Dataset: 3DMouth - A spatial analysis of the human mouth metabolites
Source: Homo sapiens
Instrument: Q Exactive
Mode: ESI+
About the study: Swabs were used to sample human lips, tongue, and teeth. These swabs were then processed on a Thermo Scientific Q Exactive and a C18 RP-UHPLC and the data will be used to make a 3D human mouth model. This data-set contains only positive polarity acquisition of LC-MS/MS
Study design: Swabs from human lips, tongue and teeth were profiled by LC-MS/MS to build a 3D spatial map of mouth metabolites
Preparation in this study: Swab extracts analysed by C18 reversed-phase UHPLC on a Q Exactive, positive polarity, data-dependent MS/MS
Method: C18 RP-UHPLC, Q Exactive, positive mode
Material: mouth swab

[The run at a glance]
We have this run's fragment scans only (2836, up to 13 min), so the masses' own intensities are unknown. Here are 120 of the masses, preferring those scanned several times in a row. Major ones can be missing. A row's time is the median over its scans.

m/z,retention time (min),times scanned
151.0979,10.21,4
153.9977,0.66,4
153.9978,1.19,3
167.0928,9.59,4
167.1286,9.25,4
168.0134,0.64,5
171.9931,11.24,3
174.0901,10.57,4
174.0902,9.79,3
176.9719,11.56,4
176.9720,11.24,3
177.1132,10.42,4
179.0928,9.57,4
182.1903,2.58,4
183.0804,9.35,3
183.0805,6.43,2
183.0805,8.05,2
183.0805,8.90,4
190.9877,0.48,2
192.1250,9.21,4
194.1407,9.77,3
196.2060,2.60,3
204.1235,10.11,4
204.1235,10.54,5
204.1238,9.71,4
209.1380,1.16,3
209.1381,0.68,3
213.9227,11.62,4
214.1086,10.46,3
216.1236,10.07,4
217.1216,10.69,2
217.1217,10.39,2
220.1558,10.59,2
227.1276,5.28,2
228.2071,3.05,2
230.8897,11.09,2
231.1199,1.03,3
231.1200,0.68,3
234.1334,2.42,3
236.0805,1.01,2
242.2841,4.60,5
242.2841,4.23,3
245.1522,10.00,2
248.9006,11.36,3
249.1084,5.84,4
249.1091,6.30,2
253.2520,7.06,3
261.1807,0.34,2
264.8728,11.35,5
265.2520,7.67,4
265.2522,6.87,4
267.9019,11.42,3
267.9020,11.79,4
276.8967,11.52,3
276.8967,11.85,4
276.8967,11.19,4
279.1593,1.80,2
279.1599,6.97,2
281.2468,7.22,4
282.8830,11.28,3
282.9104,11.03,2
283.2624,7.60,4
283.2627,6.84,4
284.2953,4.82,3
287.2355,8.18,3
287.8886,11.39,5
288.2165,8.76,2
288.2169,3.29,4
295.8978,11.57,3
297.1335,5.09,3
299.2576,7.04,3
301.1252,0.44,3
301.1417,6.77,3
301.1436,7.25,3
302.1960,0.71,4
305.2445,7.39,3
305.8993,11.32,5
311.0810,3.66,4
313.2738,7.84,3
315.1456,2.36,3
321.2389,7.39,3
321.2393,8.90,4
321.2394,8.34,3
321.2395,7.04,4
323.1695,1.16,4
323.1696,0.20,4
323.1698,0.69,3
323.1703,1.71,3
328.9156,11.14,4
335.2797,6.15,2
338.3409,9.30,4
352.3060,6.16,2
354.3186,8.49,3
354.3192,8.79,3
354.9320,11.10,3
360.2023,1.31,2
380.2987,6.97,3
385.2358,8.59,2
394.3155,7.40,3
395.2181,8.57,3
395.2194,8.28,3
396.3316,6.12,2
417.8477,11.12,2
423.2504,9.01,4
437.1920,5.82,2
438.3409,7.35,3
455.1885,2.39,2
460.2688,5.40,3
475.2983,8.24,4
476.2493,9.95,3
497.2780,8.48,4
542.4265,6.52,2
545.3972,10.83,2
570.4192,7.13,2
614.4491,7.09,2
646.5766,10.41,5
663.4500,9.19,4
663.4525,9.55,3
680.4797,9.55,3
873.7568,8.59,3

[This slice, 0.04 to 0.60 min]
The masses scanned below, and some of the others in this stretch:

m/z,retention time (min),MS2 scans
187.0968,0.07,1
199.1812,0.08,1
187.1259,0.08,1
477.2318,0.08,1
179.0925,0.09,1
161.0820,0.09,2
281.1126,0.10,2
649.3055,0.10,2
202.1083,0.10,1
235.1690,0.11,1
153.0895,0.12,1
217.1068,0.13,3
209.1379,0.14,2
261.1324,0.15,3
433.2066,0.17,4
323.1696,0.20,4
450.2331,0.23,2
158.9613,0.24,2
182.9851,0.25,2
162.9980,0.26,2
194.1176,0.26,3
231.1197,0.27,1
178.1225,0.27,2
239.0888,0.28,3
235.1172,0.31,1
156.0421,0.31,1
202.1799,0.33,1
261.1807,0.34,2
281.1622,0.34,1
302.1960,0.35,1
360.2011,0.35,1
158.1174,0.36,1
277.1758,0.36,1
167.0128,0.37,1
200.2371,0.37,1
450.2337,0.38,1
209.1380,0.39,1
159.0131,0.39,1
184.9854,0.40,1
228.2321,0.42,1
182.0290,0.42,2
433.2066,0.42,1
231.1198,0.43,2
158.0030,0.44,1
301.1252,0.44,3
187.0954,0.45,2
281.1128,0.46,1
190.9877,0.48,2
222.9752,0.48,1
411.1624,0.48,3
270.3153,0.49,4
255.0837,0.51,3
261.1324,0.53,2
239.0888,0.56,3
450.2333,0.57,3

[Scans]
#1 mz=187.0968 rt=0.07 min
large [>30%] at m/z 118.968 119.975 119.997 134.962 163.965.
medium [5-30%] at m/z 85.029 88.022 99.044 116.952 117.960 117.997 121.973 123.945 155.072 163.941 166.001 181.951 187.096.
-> Best ion formula, uncertain: C9H15O4+. This scan alone may not settle the call. Some main peaks are unassigned, so the spectrum may be mixed.

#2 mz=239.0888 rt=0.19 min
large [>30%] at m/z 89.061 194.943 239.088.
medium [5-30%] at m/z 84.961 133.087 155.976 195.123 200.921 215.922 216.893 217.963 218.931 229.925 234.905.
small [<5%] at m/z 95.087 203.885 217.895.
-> Best ion formula, uncertain: C10H16NaO5+. This ion alone may not settle the call.

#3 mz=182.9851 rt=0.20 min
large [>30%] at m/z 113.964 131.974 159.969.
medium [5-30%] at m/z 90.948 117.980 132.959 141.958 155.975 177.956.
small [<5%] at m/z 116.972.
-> Reads as inorganic or metal-containing ion.

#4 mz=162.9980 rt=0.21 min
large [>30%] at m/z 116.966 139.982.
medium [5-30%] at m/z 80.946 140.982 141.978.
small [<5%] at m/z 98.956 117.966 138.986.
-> Reads as inorganic or metal-containing ion.

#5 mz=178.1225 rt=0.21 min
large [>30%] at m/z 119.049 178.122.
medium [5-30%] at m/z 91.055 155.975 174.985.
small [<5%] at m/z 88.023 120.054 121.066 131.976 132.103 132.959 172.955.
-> Composition C11H16NO+; not identified further. This scan alone may not settle the call.
Peaks: 178.122 C11H16NO+ (precursor); 121.066 C8H9O+ (C3H7N lost); 119.049 C8H7O+ (C3H9N lost); 91.055 C7H7+ (C4H9NO lost)

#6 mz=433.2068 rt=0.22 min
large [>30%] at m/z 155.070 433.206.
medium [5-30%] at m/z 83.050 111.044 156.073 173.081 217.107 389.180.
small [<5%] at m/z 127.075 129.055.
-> Tentatively 1,4,7,14,17,20-hexaoxacyclohexacosane-8,13,21,26-tetrone, O=C1CCCCC(=O)OCCOCCOC(=O)CCCCC(=O)OCCOCCO1 (C20H32O10, [M+H]+). Likely class: Carboxylic acids and derivatives.
Candidates for C20H32O10 [M+H]+, with the chance of each: 0.67 1,4,7,14,17,20-hexaoxacyclohexacosane-8,13,21,26-tetrone, O=C1CCCCC(=O)OCCOCCOC(=O)CCCCC(=O)OCCOCCO1; 0.33 none of these
Peaks: 433.206 C20H33O10+ (precursor); 389.180 C18H29O9+ (C2H4O lost); 217.107 C10H17O5+; 173.081 C8H13O4+; 155.070 C8H11O3+; 129.055 C6H9O3+; 127.075 C7H11O2+; 111.044 C6H7O2+; 83.050 C5H7O+

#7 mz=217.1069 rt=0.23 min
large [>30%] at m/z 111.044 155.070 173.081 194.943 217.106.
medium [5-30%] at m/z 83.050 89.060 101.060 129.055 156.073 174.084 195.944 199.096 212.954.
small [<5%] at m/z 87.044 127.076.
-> Best ion formula, uncertain: C10H17O5+.
Peaks: 217.106 C10H17O5+ (precursor); 199.096 C10H15O4+ (H2O lost); 173.081 C8H13O4+ (C2H4O lost); 155.070 C8H11O3+ (C2H6O2 lost); 129.055 C6H9O3+ (C4H8O2 lost); 127.076 C7H11O2+ (C3H6O3 lost); 111.044 C6H7O2+ (C4H10O3 lost); 101.060 C5H9O2+ (C5H8O3 lost); 89.060 C4H9O2+ (C6H8O3 lost); 87.044 C4H7O2+ (C6H10O3 lost); 83.050 C5H7O+ (C5H10O4 lost)

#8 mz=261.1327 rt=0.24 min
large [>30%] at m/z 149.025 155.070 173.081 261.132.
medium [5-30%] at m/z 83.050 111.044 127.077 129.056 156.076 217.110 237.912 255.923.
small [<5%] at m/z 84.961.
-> Probably not a sample metabolite as such: magnesium adduct ion, MgC12H19N3O2+.

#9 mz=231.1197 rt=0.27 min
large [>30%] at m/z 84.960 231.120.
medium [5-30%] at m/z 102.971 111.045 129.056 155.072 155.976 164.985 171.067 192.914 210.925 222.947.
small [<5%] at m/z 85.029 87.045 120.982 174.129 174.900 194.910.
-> Best ion formula, uncertain: C9H20NaO5+. This scan alone may not settle the call. Some main peaks are unassigned, so the spectrum may be mixed.

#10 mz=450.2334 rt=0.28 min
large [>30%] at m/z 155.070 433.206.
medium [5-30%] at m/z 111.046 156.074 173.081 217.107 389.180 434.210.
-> [M+NH4]+ of C20H32O10, probably 1,4,7,14,17,20-hexaoxacyclohexacosane-8,13,21,26-tetrone, O=C1CCCCC(=O)OCCOCCOC(=O)CCCCC(=O)OCCOCCO1.
Candidates for C20H32O10 [M+NH4]+, with the chance of each: 0.74 1,4,7,14,17,20-hexaoxacyclohexacosane-8,13,21,26-tetrone, O=C1CCCCC(=O)OCCOCCOC(=O)CCCCC(=O)OCCOCCO1; 0.26 none of these
Peaks: 433.206 C20H33O10+ (NH3 lost); 389.180 C18H29O9+ (C2H7NO lost); 217.107 C10H17O5+; 173.081 C8H13O4+; 155.070 C8H11O3+; 111.046 C6H7O2+

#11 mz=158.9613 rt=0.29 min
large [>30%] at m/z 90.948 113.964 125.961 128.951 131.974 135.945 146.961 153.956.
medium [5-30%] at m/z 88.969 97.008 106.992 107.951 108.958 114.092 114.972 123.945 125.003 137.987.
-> Reads as salt cluster ion.

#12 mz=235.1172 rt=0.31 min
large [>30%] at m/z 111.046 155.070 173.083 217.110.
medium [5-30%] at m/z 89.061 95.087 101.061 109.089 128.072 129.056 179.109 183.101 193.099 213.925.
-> Tentatively 6-[2-(2-hydroxyethoxy)ethoxy]-6-oxohexanoic acid, O=C(O)CCCCC(=O)OCCOCCO or a related isomer (C10H18O6, [M+H]+).
Candidates for C10H18O6 [M+H]+, with the chance of each: 0.32 6-[2-(2-hydroxyethoxy)ethoxy]-6-oxohexanoic acid, O=C(O)CCCCC(=O)OCCOCCO; 0.18 bis(2-hydroxyethyl) hexanedioate, O=C(CCCCC(=O)OCCO)OCCO; 0.50 none of these
Peaks: 217.110 C10H17O5+ (H2O lost); 173.083 C8H13O4+ (C2H6O2 lost); 155.070 C8H11O3+; 129.056 C6H9O3+ (C4H10O3 lost); 111.046 C6H7O2+; 101.061 C5H9O2+ (C5H10O4 lost); 95.087 C7H11+ (C3H8O6 lost); 89.061 C4H9O2+ (C6H10O4 lost)

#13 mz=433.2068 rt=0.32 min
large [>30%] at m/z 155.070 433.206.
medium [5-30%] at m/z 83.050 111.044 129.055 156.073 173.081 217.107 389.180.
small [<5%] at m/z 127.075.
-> Tentatively 1,4,7,14,17,20-hexaoxacyclohexacosane-8,13,21,26-tetrone, O=C1CCCCC(=O)OCCOCCOC(=O)CCCCC(=O)OCCOCCO1 (C20H32O10, [M+H]+).
Candidates for C20H32O10 [M+H]+, with the chance of each: 0.67 1,4,7,14,17,20-hexaoxacyclohexacosane-8,13,21,26-tetrone, O=C1CCCCC(=O)OCCOCCOC(=O)CCCCC(=O)OCCOCCO1; 0.33 none of these
Peaks: 433.206 C20H33O10+ (precursor); 389.180 C18H29O9+ (C2H4O lost); 217.107 C10H17O5+; 173.081 C8H13O4+; 155.070 C8H11O3+; 129.055 C6H9O3+; 127.075 C7H11O2+; 111.044 C6H7O2+; 83.050 C5H7O+

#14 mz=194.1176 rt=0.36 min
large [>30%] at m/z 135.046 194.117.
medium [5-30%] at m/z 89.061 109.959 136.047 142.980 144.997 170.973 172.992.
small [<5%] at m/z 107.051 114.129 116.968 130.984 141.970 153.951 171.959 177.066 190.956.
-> Best ion formula, uncertain: C11H16NO2+.
Peaks: 194.117 C11H16NO2+ (precursor); 135.046 C8H7O2+ (C3H9N lost); 107.051 C7H7O+ (C4H9NO lost)

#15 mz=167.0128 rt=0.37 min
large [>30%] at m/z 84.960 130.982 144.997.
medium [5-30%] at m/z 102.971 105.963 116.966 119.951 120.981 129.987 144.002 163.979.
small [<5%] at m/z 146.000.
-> Reads as inorganic or metal-containing ion.

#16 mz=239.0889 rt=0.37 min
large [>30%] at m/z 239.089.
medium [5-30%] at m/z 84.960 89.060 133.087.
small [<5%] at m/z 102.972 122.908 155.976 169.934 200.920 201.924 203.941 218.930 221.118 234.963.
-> Reads as inorganic or metal-containing ion. This scan alone may not settle the call.

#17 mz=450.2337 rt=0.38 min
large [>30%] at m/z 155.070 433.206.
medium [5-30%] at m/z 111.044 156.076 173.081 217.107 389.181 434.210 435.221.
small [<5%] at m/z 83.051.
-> [M+NH4]+ of C20H32O10, probably 1,4,7,14,17,20-hexaoxacyclohexacosane-8,13,21,26-tetrone, O=C1CCCCC(=O)OCCOCCOC(=O)CCCCC(=O)OCCOCCO1.
Candidates for C20H32O10 [M+NH4]+, with the chance of each: 0.74 1,4,7,14,17,20-hexaoxacyclohexacosane-8,13,21,26-tetrone, O=C1CCCCC(=O)OCCOCCOC(=O)CCCCC(=O)OCCOCCO1; 0.26 none of these
Peaks: 433.206 C20H33O10+ (NH3 lost); 389.181 C18H29O9+ (C2H7NO lost); 217.107 C10H17O5+; 173.081 C8H13O4+; 155.070 C8H11O3+; 111.044 C6H7O2+; 83.051 C5H7O+

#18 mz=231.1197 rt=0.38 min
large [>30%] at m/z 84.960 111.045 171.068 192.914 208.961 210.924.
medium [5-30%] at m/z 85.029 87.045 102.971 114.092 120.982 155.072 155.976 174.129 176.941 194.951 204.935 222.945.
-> Best ion formula, uncertain: C9H20NaO5+. This scan alone may not settle the call.

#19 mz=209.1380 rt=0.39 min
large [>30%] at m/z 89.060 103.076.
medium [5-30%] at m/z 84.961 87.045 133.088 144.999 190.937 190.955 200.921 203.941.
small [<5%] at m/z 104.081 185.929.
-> [M+H]+ of C9H20O5, probably COCCOCCOCCOCCO.
Candidates for C9H20O5 [M+H]+, with the chance of each: 0.75 COCCOCCOCCOCCO; 0.25 none of these
Peaks: 133.088 C6H13O3+ (C3H8O2 lost); 103.076 C5H11O2+ (C4H10O3 lost); 89.060 C4H9O2+ (C5H12O3 lost); 87.045 C4H7O2+

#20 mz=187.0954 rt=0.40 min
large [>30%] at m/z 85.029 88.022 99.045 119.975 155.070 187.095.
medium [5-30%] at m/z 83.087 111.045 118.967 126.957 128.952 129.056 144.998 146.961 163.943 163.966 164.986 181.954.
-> Composition C9H15O4+; not identified further. This scan alone may not settle the call. Some main peaks are unassigned, so the spectrum may be mixed.

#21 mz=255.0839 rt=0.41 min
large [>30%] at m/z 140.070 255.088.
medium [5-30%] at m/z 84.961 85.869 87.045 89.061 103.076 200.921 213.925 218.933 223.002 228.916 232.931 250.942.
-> Best ion formula, uncertain: C10H16NaO6+. This ion alone may not settle the call. Some main peaks are unassigned, so the spectrum may be mixed.

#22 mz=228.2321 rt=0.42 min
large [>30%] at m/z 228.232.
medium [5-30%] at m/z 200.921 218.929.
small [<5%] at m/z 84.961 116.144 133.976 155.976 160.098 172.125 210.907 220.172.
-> Best ion formula, uncertain: C14H30NO+. This scan alone may not settle the call.

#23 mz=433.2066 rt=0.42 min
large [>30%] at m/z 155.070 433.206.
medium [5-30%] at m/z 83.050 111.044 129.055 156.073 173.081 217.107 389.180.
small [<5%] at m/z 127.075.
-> Tentatively 1,4,7,14,17,20-hexaoxacyclohexacosane-8,13,21,26-tetrone, O=C1CCCCC(=O)OCCOCCOC(=O)CCCCC(=O)OCCOCCO1 (C20H32O10, [M+H]+).
Candidates for C20H32O10 [M+H]+, with the chance of each: 0.67 1,4,7,14,17,20-hexaoxacyclohexacosane-8,13,21,26-tetrone, O=C1CCCCC(=O)OCCOCCOC(=O)CCCCC(=O)OCCOCCO1; 0.33 none of these
Peaks: 433.206 C20H33O10+ (precursor); 389.180 C18H29O9+ (C2H4O lost); 217.107 C10H17O5+; 173.081 C8H13O4+; 155.070 C8H11O3+; 129.055 C6H9O3+; 127.075 C7H11O2+; 111.044 C6H7O2+; 83.050 C5H7O+

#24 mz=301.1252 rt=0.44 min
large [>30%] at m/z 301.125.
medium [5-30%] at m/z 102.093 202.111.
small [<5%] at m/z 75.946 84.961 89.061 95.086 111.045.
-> Best ion formula, uncertain: C10H17N6O5+. This ion alone may not settle the call.
Peaks: 301.125 C10H17N6O5+ (precursor); 111.045 C6H7O2+ (C4H10N6O3 lost); 102.093 C5H12NO+ (C5H5N5O4 lost); 89.061 C4H9O2+

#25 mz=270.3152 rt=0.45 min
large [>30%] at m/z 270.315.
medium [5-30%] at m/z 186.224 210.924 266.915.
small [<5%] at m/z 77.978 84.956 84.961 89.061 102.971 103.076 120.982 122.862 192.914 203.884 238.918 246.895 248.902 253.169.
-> Composition C18H40N+; not identified further. This scan alone may not settle the call.

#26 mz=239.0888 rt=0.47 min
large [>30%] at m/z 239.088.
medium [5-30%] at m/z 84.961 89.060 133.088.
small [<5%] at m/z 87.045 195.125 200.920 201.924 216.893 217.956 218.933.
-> Composition C10H16NaO5+; not identified further. This ion alone may not settle the call.

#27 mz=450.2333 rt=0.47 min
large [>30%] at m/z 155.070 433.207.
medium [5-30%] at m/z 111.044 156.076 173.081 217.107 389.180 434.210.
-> [M+NH4]+ of C20H32O10, probably 1,4,7,14,17,20-hexaoxacyclohexacosane-8,13,21,26-tetrone, O=C1CCCCC(=O)OCCOCCOC(=O)CCCCC(=O)OCCOCCO1. Likely class: Carboxylic acids and derivatives.
Candidates for C20H32O10 [M+NH4]+, with the chance of each: 0.74 1,4,7,14,17,20-hexaoxacyclohexacosane-8,13,21,26-tetrone, O=C1CCCCC(=O)OCCOCCOC(=O)CCCCC(=O)OCCOCCO1; 0.26 none of these
Peaks: 433.207 C20H33O10+ (NH3 lost); 389.180 C18H29O9+ (C2H7NO lost); 217.107 C10H17O5+; 173.081 C8H13O4+; 155.070 C8H11O3+; 111.044 C6H7O2+

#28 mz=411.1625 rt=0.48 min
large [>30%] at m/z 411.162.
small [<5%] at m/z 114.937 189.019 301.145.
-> Tentatively 1,4,7,14,17-pentaoxacyclotricosane-8,13,18,23-tetrone, O=C1CCCCC(=O)OCCOC(=O)CCCCC(=O)OCCOCCO1 (C18H28O9, [M+Na]+). This ion alone may not settle the call.
Peaks: 411.162 C18H28NaO9+ (precursor); 301.145 C16H22NaO4+ (C2H6O5 lost)

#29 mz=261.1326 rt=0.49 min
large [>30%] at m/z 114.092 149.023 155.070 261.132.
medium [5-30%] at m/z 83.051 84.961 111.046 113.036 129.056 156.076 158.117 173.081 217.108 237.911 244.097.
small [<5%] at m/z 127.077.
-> Probably not a sample metabolite as such: magnesium adduct ion, MgC12H19N3O2+.

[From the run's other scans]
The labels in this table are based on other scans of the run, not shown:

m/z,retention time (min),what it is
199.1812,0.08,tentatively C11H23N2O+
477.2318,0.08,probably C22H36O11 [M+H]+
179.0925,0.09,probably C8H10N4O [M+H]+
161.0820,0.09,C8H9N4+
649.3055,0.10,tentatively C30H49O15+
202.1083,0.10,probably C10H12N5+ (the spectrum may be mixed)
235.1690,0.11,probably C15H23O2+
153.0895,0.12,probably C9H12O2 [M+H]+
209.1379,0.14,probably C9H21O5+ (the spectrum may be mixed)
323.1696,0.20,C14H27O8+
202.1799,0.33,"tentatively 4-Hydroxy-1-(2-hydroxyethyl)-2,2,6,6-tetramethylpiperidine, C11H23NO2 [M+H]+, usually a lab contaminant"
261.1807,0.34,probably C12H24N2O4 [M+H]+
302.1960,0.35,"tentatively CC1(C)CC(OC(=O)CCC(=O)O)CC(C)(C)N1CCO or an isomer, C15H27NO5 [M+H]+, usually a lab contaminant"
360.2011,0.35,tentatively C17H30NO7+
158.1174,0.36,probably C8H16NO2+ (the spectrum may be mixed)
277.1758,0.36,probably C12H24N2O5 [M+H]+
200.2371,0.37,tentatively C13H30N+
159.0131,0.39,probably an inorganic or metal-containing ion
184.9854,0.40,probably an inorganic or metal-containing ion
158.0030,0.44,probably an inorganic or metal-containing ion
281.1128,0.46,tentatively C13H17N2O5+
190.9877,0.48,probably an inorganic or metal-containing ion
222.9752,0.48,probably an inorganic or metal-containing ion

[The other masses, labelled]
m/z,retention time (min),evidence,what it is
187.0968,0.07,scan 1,tentatively C9H15O4+ (the spectrum may be mixed)
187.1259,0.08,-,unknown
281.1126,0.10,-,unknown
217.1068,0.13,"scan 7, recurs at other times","tentatively C10H17O5+ (perhaps background, or a peak's tail)"
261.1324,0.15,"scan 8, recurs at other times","probably a magnesium adduct ion (perhaps background, or a peak's tail)"
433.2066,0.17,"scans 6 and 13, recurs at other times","tentatively 1,4,7,14,17,20-hexaoxacyclohexacosane-8,13,21,26-tetrone, C20H32O10 [M+H]+, usually a lab contaminant (perhaps background, or a peak's tail)"
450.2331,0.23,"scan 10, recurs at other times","likely 1,4,7,14,17,20-hexaoxacyclohexacosane-8,13,21,26-tetrone, C20H32O10 [M+NH4]+, usually a lab contaminant (perhaps background, or a peak's tail)"
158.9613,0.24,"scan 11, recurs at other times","probably a salt cluster ion (perhaps background, or a peak's tail)"
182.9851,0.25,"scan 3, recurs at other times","probably an inorganic or metal-containing ion (perhaps background, or a peak's tail)"
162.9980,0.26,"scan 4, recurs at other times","probably an inorganic or metal-containing ion (perhaps background, or a peak's tail)"
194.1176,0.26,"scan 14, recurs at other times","tentatively C11H16NO2+ (perhaps background, or a peak's tail)"
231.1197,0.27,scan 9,tentatively C9H20NaO5+ (the spectrum may be mixed)
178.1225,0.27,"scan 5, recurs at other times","probably C11H16NO+ (perhaps background, or a peak's tail)"
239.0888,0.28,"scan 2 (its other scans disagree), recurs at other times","tentatively C10H16NaO5+ (perhaps background, or a peak's tail)"
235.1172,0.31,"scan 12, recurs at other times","tentatively 6-[2-(2-hydroxyethoxy)ethoxy]-6-oxohexanoic acid or an isomer, C10H18O6 [M+H]+, usually a lab contaminant (perhaps background, or a peak's tail)"
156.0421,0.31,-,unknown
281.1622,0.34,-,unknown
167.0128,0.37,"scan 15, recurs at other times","probably an inorganic or metal-containing ion (perhaps background, or a peak's tail)"
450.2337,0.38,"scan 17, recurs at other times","likely 1,4,7,14,17,20-hexaoxacyclohexacosane-8,13,21,26-tetrone, C20H32O10 [M+NH4]+, usually a lab contaminant (perhaps background, or a peak's tail)"
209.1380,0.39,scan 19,"likely COCCOCCOCCOCCO, C9H20O5 [M+H]+, usually a lab contaminant"
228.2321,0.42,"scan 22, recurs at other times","tentatively C14H30NO+ (perhaps background, or a peak's tail)"
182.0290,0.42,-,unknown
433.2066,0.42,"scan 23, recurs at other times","tentatively 1,4,7,14,17,20-hexaoxacyclohexacosane-8,13,21,26-tetrone, C20H32O10 [M+H]+, usually a lab contaminant (perhaps background, or a peak's tail)"
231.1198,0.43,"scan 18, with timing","probably [M+Na]+ of the molecule that gives 209.1380 (likely COCCOCCOCCOCCO), usually a lab contaminant"
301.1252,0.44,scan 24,tentatively C10H17N6O5+
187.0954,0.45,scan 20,probably C9H15O4+ (the spectrum may be mixed)
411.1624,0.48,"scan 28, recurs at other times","tentatively 1,4,7,14,17-pentaoxacyclotricosane-8,13,18,23-tetrone, C18H28O9 [M+Na]+, usually a lab contaminant (perhaps background, or a peak's tail)"
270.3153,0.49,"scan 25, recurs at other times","probably C18H40N+ (perhaps background, or a peak's tail)"
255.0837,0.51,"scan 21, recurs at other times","tentatively C10H16NaO6+ (the spectrum may be mixed) (perhaps background, or a peak's tail)"
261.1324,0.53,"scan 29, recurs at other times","probably a magnesium adduct ion (perhaps background, or a peak's tail)"
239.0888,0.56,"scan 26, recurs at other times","probably C10H16NaO5+ (perhaps background, or a peak's tail)"
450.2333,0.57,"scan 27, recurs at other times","likely 1,4,7,14,17,20-hexaoxacyclohexacosane-8,13,21,26-tetrone, C20H32O10 [M+NH4]+, usually a lab contaminant (perhaps background, or a peak's tail)"

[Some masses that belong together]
- At 0.39 min, 2 masses probably come from one molecule, likely COCCOCCOCCOCCO (C9H20O5), usually a lab contaminant: 209.1380 [M+H]+ and 231.1198 [M+Na]+.